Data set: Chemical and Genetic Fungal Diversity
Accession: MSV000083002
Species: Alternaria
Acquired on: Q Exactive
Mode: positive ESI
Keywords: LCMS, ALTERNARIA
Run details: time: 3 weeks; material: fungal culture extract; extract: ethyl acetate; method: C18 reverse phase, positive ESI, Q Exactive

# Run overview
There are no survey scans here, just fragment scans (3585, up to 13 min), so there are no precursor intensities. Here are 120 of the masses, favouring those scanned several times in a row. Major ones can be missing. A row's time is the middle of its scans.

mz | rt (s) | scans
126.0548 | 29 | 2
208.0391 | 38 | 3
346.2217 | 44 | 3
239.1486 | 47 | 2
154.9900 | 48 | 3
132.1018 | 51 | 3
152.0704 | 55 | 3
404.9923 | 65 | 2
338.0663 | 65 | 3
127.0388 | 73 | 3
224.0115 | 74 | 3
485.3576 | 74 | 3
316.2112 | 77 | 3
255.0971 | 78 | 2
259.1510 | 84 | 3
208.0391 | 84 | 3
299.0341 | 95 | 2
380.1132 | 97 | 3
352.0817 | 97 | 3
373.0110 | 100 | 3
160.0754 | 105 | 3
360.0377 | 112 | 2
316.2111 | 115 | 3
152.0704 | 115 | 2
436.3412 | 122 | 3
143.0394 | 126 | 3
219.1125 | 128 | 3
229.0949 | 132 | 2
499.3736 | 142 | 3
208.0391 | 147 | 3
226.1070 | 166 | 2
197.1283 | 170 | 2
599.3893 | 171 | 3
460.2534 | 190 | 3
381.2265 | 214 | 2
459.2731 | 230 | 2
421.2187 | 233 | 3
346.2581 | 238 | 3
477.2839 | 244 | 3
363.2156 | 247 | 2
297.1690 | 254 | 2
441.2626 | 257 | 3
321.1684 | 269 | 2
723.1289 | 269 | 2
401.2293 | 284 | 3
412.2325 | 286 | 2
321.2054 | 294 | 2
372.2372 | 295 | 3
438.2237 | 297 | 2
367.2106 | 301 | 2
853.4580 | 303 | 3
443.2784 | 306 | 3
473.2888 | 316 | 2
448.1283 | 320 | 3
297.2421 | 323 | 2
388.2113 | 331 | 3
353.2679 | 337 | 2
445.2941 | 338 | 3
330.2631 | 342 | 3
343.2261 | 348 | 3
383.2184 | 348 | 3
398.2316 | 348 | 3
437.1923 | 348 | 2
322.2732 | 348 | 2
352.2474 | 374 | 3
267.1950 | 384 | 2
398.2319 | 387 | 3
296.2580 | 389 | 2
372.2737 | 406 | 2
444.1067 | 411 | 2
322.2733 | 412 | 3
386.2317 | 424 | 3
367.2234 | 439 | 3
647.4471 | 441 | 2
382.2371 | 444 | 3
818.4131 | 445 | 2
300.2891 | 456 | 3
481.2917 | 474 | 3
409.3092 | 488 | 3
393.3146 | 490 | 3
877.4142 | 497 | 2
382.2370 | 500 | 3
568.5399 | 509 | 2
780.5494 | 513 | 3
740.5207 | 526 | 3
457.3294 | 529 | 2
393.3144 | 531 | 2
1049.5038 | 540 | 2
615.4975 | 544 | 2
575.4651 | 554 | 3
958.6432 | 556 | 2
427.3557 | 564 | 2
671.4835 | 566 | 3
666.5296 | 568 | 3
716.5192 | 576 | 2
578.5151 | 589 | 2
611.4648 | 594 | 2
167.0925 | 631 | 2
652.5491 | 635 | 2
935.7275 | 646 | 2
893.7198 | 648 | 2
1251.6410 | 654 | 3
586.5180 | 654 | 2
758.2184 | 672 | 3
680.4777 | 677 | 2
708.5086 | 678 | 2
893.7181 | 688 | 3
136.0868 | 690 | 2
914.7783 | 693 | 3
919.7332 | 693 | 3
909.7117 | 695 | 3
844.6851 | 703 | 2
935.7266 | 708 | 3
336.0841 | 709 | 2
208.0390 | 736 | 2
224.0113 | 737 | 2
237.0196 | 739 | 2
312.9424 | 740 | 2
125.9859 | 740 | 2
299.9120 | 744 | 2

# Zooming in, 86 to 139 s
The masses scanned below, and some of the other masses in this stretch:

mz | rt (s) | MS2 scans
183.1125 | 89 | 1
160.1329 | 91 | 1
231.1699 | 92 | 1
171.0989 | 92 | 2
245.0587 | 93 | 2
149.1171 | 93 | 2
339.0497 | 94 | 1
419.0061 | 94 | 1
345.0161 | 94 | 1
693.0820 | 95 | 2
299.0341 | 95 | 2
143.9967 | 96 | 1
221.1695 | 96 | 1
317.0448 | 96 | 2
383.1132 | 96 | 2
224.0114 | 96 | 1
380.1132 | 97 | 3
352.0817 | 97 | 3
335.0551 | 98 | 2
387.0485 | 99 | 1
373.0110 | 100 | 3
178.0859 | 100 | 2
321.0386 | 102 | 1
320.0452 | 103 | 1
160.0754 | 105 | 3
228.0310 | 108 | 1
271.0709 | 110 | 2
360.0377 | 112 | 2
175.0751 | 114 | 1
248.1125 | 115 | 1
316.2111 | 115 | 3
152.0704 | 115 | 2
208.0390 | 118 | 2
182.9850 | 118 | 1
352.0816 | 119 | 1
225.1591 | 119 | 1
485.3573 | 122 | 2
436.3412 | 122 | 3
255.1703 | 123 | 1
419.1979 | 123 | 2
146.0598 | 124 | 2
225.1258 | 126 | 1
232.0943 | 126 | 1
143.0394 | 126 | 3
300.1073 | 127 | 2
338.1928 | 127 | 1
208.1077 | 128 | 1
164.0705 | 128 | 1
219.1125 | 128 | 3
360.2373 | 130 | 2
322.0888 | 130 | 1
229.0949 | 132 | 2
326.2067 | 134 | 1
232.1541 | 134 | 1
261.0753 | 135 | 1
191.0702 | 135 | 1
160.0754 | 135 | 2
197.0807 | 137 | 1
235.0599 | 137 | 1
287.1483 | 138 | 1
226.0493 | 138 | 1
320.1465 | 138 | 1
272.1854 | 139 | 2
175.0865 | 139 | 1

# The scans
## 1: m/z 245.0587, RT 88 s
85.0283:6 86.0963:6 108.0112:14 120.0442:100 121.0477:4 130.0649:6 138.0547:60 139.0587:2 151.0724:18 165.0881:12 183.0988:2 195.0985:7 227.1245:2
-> Peaks explained: 138.0547 C7H8NO2+, 120.0442 C7H6NO+. Ion C9H13N2O4S+, likely [M+H]+ of C9H12N2O4S; structure open.

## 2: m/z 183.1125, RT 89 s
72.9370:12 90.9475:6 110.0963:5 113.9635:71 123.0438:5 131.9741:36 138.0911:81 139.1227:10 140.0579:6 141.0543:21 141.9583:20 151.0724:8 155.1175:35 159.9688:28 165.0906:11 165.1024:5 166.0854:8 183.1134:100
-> Assigned product ions: 166.0854 C9H12NO2+, 165.1024 C9H13N2O+, 155.1175 C8H15N2O+, 139.1227 C8H15N2+, 138.0911 C8H12NO+, 110.0963 C7H12N+. Ion C9H15N2O2+, likely [M+H]+ of C9H14N2O2; structure open.

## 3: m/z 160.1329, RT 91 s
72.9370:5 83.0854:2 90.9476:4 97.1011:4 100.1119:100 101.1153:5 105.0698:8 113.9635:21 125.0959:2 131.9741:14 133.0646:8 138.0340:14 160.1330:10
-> The ion is C8H18NO2+.

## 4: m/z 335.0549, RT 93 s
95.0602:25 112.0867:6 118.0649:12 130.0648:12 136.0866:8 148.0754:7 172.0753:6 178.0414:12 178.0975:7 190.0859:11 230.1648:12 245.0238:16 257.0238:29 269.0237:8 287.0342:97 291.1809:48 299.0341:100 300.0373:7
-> Ion C13H17Cl2N2O4+, likely [M+H]+ of C13H16Cl2N2O4; structure open.
Candidates for C13H16Cl2N2O4 [M+H]+, with the chance of each:
- CC(=O)Nc1ccc(C(O)C(CO)NC(=O)C(Cl)Cl)cc1: 0.44
- not listed: 0.56

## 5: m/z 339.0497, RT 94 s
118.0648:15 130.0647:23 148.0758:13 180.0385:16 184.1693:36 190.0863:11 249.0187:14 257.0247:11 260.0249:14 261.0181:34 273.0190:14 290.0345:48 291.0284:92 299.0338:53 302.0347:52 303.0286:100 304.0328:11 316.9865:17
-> Formula candidates: C15H13N2NaO4P+ 0.12. Losses from the precursor: 2 H2O to 303.0286. Small ions: 130.0647 C9H8N+, 118.0648 C8H8N+. Possible markers: 130.0647 (indole methylene).

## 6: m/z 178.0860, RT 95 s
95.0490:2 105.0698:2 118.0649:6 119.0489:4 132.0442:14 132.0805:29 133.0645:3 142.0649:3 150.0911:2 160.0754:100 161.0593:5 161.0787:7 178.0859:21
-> Assigned product ions: 160.0754 C10H10NO+, 132.0805 C9H10N+, 132.0442 C8H6NO+. Level 3: related to the [M+H]+ ion of N-Methylanthranilic Acid, CNc1ccccc1C(=O)O, with +C2H2 (+26.0157 Da). 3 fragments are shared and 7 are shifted. Likely C10H11NO2, observed as [M+H]+. The formula is firmer than the structure.

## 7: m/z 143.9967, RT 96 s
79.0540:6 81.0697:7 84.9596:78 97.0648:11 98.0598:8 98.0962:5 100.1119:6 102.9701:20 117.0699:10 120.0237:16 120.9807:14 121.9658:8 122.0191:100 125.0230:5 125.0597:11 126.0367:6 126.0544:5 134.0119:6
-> Unknown.

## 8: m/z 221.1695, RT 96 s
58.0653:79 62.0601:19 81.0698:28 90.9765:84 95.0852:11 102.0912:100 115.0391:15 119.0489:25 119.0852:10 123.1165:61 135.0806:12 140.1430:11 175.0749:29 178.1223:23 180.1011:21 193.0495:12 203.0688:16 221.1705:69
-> Small ions: 102.0912 C5H12NO+, 62.0601 C2H8NO+, 58.0653 C3H8N+.

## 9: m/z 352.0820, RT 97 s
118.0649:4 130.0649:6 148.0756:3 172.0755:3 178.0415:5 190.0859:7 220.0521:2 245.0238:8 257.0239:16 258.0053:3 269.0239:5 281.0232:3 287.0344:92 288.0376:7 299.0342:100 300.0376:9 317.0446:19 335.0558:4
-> Elutes with scan 4, and together they fit one molecule, C13H16Cl2N2O4, as [M+H]+ there and [M+NH4]+ here. Peaks explained: 317.0446 C13H15Cl2N2O3+, 299.0342 C13H13Cl2N2O2+, 287.0344 C12H13Cl2N2O2+, 257.0239 C11H11Cl2N2O+, 245.0238 C10H11Cl2N2O+, 190.0859 C11H12NO2+. [M+NH4]+ of C13H16Cl2N2O4; best candidate, uncertain: CC(=O)Nc1ccc(C(O)C(CO)NC(=O)C(Cl)Cl)cc1. Class: Benzene and substituted derivatives.
Candidates for C13H16Cl2N2O4 [M+NH4]+, with the chance of each:
- CC(=O)Nc1ccc(C(O)C(CO)NC(=O)C(Cl)Cl)cc1: 0.67
- CC(=O)Nc1cccc(C(O)C(CO)NC(=O)C(Cl)Cl)c1 (in silico): 0.03
- not listed: 0.30

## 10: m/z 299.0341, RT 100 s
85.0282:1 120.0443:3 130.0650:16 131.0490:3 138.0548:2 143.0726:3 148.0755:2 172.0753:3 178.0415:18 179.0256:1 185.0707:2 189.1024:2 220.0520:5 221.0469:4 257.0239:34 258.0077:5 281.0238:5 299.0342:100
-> Appears at about the same time as scan 9, and together they fit one molecule, C13H16Cl2N2O4, as [M+NH4]+ there and [M+H-2H2O]+ here. So this ion is probably C13H13Cl2N2O2+.

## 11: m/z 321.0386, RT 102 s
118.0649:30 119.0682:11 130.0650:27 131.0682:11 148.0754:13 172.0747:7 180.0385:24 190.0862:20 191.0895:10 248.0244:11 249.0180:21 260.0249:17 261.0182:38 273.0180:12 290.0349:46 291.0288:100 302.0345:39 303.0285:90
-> Losses from the precursor: H2O to 303.0285, CH2O to 291.0288, C2H4O2 to 261.0182. Small ions: 130.0650 C9H8N+, 118.0649 C8H8N+. Possible markers: 130.0650 (indole methylene).

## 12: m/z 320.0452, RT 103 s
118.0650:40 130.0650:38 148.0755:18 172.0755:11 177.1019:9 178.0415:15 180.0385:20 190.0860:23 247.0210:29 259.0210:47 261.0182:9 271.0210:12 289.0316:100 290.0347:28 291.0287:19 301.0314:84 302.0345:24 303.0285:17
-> Ion formula probably C13H12NaO8+. The selected precursor is its M+1 isotope peak.

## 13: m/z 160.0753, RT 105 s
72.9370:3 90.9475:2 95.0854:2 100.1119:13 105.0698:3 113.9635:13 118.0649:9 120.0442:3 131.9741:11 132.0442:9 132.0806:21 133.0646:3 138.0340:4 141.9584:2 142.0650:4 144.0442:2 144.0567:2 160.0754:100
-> Assigned ions: 132.0806 C9H10N+, 132.0442 C8H6NO+, 118.0649 C8H8N+. The ion is C10H10NO+.

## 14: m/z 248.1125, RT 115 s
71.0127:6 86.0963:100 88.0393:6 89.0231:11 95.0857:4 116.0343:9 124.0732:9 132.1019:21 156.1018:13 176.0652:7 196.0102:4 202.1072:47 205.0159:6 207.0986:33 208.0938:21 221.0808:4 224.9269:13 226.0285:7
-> Assigned ions: 202.1072 C9H16NO4+, 156.1018 C8H14NO2+, 132.1019 C6H14NO2+, 116.0343 C4H6NO3+, 89.0231 C3H5O3+, 86.0963 C5H12N+. Ion C10H18NO6+, likely [M+H]+ of C10H17NO6; structure open. Class: Carboxylic acids and derivatives.

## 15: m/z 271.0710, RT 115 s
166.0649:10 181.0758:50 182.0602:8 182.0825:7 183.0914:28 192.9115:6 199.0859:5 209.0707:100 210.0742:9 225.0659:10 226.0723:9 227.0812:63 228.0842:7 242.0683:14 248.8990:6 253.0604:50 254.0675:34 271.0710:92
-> Peaks explained: 227.0812 C13H11N2O2+, 209.0707 C13H9N2O+, 181.0758 C12H9N2+. Ion C14H11N2O4+, likely [M+H]+ of C14H10N2O4; structure open.
Candidates for C14H10N2O4 [M+H]+, with the chance of each:
- 5,10-dihydrophenazine-2,7-dicarboxylic acid, O=C(O)c1ccc2c(c1)Nc1ccc(C(=O)O)cc1N2: 0.18
- 5,5a-dihydrophenazine-1,6-dicarboxylic acid, O=C(O)C1=CC=CC2=Nc3c(cccc3C(=O)O)NC12: 0.12
- 10H-phenazine-1,5-dicarboxylic acid, O=C(O)c1cccc2c1Nc1ccccc1N2C(=O)O: 0.06
- 1,10-phenanthroline-1,10-dicarboxylic acid, O=C(O)N1C=CC=c2ccc3c(c21)N(C(=O)O)C=CC=3: 0.03
- not listed: 0.61

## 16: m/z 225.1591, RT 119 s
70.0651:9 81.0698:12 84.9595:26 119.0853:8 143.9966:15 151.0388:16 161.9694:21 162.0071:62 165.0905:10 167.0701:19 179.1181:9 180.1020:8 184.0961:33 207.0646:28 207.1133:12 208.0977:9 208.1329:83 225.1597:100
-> Fragments: 208.1329 C12H18NO2+, 165.0905 C10H13O2+, 81.0698 C6H9+. Ion formula probably C12H21N2O2+.

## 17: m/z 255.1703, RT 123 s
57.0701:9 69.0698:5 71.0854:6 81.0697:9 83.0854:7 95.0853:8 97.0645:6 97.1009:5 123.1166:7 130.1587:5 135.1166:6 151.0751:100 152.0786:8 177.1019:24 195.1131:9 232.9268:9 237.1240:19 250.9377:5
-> Formula candidates: C13H23N2O3+ 0.13. Small ions: 123.1166 C9H15+, 95.0853 C7H11+, 83.0854 C6H11+, 81.0697 C6H9+, 57.0701 C4H9+.

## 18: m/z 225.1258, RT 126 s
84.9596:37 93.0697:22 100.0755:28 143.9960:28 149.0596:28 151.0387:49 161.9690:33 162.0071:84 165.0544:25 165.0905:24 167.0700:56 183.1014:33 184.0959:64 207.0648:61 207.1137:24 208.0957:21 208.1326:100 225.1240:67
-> Small ions: 93.0697 C7H9+.

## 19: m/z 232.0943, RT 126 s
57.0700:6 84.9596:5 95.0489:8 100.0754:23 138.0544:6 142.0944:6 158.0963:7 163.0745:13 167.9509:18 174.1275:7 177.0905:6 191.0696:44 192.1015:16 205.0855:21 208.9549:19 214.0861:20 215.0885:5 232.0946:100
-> Small ions: 138.0544 C7H8NO2+, 100.0754 C5H10NO+, 95.0489 C6H7O+, 57.0700 C4H9+.

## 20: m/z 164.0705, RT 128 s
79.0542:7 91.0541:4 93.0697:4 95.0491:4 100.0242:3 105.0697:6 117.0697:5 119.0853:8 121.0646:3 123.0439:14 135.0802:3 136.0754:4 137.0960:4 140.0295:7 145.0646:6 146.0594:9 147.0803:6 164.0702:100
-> The ion is C9H10NO2+.

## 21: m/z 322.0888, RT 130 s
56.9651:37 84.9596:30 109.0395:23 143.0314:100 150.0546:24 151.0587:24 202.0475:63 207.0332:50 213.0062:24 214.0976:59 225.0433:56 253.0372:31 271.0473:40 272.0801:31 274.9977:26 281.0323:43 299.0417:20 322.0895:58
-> The ion is C13H17NNaO7+. A better scan would help confirm this.

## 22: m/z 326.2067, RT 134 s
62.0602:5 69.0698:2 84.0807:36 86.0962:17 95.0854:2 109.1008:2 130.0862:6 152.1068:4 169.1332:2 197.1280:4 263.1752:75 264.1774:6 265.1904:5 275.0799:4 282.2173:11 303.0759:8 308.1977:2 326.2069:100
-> Fragments: 263.1752 C15H23N2O2+, 86.0962 C5H12N+, 84.0807 C5H10N+. The ion is C16H28N3O4+.

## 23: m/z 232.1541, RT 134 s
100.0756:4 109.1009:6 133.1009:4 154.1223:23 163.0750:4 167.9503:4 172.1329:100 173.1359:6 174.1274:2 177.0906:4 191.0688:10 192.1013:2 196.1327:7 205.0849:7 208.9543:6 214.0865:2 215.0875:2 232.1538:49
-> Peaks explained: 196.1327 C11H18NO2+, 172.1329 C9H18NO2+, 154.1223 C9H16NO+, 109.1009 C8H13+. The ion is C11H22NO4+.

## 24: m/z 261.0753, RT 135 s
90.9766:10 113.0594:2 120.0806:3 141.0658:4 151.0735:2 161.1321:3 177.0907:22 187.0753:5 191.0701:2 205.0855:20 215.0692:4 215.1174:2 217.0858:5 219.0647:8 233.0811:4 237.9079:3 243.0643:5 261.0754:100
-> Losses from the precursor: H2O to 243.0643, C2H2O to 219.0647, CO2 to 217.0858, C2H2O3 to 187.0753. Small ions: 141.0658 C6H9N2O2+, 113.0594 C6H9O2+.

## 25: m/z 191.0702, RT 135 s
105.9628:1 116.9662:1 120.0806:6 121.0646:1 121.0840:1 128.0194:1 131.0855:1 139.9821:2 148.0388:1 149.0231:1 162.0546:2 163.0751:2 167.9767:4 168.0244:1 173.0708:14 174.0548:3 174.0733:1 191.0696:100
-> Losses from the precursor: CO to 163.0751. Small ions: 131.0855 C10H11+, 121.0646 C8H9O+.

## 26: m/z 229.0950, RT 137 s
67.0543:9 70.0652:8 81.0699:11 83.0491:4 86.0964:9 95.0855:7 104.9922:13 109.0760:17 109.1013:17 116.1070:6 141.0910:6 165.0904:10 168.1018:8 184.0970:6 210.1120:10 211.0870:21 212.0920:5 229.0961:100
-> Small ions: 109.1013 C8H13+, 109.0760 C6H9N2+, 86.0964 C5H12N+, 81.0699 C6H9+, 67.0543 C5H7+. Possible markers: 86.0964 (leucine or isoleucine immonium).

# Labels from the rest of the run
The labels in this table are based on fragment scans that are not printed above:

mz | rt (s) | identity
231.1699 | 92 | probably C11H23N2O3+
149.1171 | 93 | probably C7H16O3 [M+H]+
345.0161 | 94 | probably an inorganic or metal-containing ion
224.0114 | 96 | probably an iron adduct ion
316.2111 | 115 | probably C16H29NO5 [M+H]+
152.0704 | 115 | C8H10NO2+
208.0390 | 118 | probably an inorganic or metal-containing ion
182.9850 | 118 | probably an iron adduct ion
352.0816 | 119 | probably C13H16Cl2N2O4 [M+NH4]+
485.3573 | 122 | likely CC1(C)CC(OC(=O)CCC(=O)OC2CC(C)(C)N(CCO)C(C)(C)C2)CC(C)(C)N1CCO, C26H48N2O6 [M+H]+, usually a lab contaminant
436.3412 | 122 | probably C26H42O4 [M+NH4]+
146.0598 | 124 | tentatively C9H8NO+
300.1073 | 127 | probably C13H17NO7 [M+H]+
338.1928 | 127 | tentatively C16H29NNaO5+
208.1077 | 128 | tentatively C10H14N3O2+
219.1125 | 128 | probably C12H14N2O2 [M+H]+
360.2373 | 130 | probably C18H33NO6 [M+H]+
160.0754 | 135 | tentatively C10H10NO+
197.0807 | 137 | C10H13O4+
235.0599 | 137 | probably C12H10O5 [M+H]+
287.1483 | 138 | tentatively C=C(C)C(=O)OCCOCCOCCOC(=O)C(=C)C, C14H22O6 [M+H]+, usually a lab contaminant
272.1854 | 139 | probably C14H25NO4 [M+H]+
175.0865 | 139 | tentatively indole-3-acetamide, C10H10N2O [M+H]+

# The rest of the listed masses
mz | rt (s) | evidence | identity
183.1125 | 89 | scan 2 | probably C9H14N2O2 [M+H]+
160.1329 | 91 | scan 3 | C8H18NO2+
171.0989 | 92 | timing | probably [M+Na]+ of the molecule that gives 149.1171 (C7H16O3)
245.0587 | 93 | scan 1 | probably C9H12N2O4S [M+H]+
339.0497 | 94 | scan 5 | not assigned
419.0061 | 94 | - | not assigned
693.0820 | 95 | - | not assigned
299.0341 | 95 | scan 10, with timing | probably [M+H-2H2O]+ of the molecule that gives 352.0817 (tentatively CC(=O)Nc1ccc(C(O)C(CO)NC(=O)C(Cl)Cl)cc1)
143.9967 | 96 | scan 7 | not assigned
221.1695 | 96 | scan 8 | not assigned
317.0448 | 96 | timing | probably [M+H-H2O]+ of the molecule that gives 352.0817 (tentatively CC(=O)Nc1ccc(C(O)C(CO)NC(=O)C(Cl)Cl)cc1)
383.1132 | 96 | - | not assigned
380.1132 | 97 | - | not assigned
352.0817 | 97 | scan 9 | tentatively CC(=O)Nc1ccc(C(O)C(CO)NC(=O)C(Cl)Cl)cc1, C13H16Cl2N2O4 [M+NH4]+
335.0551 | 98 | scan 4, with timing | probably [M+H]+ of the molecule that gives 352.0817 (tentatively CC(=O)Nc1ccc(C(O)C(CO)NC(=O)C(Cl)Cl)cc1)
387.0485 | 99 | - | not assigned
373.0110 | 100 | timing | probably [M+K]+ of the molecule that gives 352.0817 (tentatively CC(=O)Nc1ccc(C(O)C(CO)NC(=O)C(Cl)Cl)cc1)
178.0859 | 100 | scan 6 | probably C10H11NO2 [M+H]+
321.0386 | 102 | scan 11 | not assigned
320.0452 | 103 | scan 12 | perhaps an isotope peak of C13H12NaO8+
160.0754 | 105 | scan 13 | C10H10NO+
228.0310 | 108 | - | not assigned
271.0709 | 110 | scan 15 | probably C14H10N2O4 [M+H]+
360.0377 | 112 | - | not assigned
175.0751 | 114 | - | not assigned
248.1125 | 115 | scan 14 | probably C10H17NO6 [M+H]+
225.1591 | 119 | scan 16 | tentatively C12H21N2O2+
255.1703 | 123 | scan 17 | not assigned
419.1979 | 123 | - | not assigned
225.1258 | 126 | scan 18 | not assigned
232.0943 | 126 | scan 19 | not assigned
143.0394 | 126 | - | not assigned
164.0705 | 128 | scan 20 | C9H10NO2+
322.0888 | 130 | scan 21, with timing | probably [M+Na]+ of the molecule that gives 300.1073 (C13H17NO7)
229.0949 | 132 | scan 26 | not assigned
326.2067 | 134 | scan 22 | C16H28N3O4+
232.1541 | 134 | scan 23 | C11H22NO4+
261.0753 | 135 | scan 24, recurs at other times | not assigned (perhaps background, or a peak's tail)
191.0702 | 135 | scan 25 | not assigned
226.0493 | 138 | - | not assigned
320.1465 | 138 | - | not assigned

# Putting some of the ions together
- At 93 s, 2 masses probably come from one molecule, C7H16O3: 149.1171 [M+H]+ and 171.0989 [M+Na]+.
- At 97 s, 5 masses probably come from one molecule, tentatively CC(=O)Nc1ccc(C(O)C(CO)NC(=O)C(Cl)Cl)cc1 (C13H16Cl2N2O4): 352.0817 [M+NH4]+, 335.0551 [M+H]+, 373.0110 [M+K]+, 317.0448 [M+H-H2O]+ and 299.0341 [M+H-2H2O]+.
- At 127 s, 2 masses probably come from one molecule, C13H17NO7: 300.1073 [M+H]+ and 322.0888 [M+Na]+.